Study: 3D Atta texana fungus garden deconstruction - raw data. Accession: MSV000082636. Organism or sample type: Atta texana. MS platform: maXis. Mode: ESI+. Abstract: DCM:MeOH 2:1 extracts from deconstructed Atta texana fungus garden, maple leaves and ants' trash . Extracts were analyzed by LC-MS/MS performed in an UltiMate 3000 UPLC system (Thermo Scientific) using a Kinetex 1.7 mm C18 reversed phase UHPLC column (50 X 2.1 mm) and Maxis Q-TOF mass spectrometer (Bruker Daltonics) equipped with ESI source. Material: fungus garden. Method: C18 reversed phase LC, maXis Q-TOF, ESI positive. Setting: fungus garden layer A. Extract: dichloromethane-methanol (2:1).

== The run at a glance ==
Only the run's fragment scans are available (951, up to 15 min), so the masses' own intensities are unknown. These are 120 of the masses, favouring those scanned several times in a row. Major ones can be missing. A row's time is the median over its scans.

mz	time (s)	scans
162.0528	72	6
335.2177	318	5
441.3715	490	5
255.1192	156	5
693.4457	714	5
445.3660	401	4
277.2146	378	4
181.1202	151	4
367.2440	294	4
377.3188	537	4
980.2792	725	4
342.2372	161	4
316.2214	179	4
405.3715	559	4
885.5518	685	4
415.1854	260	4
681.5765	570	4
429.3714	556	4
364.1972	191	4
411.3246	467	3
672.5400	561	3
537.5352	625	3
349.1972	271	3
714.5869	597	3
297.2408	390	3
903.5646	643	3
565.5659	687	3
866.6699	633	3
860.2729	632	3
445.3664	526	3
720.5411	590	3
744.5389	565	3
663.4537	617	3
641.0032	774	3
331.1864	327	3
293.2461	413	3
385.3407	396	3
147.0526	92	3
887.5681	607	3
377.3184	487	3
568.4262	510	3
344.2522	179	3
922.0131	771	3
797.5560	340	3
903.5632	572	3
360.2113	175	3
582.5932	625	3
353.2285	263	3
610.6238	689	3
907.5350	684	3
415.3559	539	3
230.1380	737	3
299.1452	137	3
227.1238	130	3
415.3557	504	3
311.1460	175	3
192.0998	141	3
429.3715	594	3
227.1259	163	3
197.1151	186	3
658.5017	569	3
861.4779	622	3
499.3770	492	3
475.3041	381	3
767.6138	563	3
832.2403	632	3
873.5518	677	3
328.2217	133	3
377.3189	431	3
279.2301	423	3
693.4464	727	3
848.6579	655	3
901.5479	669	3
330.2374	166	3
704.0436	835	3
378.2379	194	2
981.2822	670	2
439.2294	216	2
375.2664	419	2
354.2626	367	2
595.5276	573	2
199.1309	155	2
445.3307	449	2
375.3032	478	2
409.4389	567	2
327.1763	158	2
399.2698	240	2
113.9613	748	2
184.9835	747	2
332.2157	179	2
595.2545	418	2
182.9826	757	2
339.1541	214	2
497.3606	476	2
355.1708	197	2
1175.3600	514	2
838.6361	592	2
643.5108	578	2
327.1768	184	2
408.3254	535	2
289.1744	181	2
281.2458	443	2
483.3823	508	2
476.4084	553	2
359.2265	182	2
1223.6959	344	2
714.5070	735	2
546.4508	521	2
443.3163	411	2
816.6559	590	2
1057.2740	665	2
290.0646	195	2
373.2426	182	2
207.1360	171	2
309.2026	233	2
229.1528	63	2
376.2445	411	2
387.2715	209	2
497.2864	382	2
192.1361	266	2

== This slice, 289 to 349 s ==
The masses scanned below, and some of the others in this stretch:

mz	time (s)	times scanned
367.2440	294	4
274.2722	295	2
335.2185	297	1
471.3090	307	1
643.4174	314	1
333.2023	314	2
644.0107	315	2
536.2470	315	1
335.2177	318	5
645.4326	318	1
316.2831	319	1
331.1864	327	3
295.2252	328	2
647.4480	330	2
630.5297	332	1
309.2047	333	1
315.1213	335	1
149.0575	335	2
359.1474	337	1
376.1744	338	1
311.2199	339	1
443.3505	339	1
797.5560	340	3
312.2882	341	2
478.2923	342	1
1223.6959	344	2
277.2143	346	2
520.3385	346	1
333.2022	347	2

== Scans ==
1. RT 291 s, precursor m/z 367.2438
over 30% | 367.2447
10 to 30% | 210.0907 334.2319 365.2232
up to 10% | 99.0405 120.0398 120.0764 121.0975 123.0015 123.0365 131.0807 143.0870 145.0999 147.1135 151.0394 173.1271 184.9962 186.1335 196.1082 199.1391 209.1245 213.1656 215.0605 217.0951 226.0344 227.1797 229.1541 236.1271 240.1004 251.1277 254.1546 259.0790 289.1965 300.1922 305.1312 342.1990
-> Neutral losses: C6H6 to 289.1965. By mass alone: 131.0807 C5H11N2O2+.

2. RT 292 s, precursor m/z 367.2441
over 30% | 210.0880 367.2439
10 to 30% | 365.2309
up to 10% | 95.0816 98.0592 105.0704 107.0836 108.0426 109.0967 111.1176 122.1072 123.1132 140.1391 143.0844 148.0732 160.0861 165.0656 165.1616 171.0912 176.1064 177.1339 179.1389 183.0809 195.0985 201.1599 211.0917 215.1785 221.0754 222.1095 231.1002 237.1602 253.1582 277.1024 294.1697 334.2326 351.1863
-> By mass alone: 160.0861 C9H10N3+, 105.0704 C8H9+.

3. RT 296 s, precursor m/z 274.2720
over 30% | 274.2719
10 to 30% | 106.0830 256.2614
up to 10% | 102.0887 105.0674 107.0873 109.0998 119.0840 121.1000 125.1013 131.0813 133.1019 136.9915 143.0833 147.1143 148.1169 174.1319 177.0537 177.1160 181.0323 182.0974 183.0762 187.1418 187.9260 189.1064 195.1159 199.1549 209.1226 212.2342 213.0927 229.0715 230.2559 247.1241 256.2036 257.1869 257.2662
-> Neutral losses: H2O to 256.2614.

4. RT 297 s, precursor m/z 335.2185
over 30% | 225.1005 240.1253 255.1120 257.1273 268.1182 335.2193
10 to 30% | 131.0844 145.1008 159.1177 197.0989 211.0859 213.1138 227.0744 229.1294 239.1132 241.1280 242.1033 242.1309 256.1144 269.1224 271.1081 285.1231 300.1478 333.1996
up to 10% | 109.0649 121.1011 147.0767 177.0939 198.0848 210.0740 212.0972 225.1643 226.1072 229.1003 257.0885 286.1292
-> Ion formula probably C18H32NaO4+. Another ion of the same compound would help confirm this. Some main peaks are unassigned, so the spectrum may be mixed.

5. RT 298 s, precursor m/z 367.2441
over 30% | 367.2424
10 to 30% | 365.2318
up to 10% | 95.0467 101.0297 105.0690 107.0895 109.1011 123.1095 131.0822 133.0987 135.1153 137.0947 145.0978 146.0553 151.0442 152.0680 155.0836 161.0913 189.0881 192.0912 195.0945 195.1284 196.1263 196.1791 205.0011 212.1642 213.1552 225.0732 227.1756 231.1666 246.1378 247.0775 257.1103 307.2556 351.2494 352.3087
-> By mass alone: 161.0913 C6H13N2O3+, 109.1011 C8H13+, 105.0690 C8H9+.

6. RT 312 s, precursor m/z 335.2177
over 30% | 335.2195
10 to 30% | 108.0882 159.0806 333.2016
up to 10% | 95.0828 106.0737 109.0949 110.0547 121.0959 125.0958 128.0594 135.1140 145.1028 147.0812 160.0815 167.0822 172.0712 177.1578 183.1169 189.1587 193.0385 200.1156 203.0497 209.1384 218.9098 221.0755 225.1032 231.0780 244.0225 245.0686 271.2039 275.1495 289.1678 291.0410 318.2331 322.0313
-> Ion formula probably C18H32NaO4+. A better scan would help confirm this.

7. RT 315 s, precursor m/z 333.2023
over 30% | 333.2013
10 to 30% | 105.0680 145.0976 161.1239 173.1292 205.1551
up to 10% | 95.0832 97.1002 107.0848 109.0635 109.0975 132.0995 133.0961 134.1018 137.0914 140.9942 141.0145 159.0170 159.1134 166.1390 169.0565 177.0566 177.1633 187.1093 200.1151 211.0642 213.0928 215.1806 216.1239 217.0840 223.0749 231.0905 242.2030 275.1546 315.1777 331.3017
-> Ion formula probably C18H30NaO4+. A better scan would help confirm this.

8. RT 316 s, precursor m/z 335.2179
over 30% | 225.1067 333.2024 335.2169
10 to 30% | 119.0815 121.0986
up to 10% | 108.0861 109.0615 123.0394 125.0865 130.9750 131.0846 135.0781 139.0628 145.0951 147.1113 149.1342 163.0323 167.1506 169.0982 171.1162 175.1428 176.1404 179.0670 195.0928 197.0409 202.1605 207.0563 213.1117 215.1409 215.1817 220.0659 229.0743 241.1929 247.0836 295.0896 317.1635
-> By mass alone: 131.0846 C10H11+, 119.0815 C4H11N2O2+.

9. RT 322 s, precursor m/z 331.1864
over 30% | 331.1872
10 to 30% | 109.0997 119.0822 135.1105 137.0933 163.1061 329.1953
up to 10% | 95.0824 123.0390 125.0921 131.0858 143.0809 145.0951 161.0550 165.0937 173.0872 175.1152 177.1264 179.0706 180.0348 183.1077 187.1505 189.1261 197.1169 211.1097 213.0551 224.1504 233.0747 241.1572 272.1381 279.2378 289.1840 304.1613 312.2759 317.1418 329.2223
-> Ion formula probably C18H28NaO4+. A better scan would help confirm this.

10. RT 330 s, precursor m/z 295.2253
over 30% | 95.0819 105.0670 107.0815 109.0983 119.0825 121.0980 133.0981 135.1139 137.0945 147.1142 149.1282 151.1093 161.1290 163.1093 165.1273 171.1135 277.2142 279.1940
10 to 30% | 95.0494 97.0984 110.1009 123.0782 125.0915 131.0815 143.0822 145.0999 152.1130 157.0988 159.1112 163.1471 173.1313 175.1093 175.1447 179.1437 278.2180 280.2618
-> The ion is C18H31O3+. A better scan would help confirm this. Some main peaks are unassigned, so the spectrum may be mixed.

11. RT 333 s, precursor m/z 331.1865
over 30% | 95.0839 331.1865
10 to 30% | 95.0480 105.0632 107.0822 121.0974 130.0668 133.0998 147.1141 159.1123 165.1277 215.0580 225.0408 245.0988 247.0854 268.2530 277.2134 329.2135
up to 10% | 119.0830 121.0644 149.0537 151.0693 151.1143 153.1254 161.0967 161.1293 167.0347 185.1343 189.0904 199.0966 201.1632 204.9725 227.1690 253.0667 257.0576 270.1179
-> Ion formula probably C18H28NaO4+. A better scan would help confirm this.

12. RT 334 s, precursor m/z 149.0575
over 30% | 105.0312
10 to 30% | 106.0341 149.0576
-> Ion formula probably C7H10NaO2+. A better scan would help confirm this.
Peak formulas, by exact mass: m/z 149.0576 precursor | m/z 105.0312 C5H6NaO+

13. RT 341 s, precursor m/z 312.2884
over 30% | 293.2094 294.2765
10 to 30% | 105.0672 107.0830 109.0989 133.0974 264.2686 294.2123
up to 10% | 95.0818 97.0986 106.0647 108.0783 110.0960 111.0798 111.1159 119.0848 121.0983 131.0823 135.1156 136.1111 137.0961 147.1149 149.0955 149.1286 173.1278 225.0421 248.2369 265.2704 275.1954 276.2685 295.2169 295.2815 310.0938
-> The ion is C19H38NO2+. Some main peaks are unassigned, so the spectrum may be mixed.

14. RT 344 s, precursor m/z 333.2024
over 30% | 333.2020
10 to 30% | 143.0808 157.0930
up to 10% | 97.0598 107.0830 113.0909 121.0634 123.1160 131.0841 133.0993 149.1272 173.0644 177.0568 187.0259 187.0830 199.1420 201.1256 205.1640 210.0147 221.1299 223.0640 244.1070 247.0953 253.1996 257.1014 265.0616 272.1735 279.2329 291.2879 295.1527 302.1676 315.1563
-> Ion formula probably C18H30NaO4+. Another ion of the same compound would help confirm this.

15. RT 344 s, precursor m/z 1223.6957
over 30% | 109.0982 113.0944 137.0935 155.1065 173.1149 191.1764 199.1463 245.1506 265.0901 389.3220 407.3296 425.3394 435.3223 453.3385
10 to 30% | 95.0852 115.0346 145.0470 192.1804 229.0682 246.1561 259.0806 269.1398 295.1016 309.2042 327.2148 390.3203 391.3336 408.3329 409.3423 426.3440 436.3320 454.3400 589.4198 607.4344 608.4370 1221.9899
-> By mass alone: 155.1065 C9H15O2+, 95.0852 C7H11+.

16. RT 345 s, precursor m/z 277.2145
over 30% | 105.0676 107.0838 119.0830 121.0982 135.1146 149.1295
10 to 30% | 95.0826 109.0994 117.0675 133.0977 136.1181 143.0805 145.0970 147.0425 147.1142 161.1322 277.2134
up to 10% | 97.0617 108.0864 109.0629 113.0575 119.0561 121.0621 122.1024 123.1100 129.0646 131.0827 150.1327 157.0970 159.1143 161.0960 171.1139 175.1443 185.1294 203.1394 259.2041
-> Ion formula probably C18H29O2+. A better scan would help confirm this. Some main peaks are unassigned, so the spectrum may be mixed.

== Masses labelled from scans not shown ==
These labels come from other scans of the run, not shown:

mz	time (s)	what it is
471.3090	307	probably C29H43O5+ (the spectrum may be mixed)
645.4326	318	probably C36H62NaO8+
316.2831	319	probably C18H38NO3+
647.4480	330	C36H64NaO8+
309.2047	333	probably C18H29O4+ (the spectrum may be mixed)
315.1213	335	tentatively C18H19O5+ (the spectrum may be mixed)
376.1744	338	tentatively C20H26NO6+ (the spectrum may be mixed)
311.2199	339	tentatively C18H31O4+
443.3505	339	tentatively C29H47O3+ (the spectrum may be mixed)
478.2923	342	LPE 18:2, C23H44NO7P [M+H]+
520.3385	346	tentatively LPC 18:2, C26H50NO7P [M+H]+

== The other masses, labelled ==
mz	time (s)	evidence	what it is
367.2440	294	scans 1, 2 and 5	unknown
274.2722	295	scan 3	unknown
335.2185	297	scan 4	tentatively C18H32NaO4+ (the spectrum may be mixed)
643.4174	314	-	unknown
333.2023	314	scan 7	tentatively C18H30NaO4+
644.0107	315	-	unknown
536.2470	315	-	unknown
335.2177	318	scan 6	tentatively C18H32NaO4+
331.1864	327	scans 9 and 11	tentatively C18H28NaO4+
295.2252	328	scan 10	probably C18H31O3+ (the spectrum may be mixed)
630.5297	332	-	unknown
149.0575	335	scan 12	tentatively C7H10NaO2+
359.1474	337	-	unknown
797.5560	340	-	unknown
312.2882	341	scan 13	probably C19H38NO2+ (the spectrum may be mixed)
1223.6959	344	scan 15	unknown
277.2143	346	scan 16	tentatively C18H29O2+ (the spectrum may be mixed)
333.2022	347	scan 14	tentatively C18H30NaO4+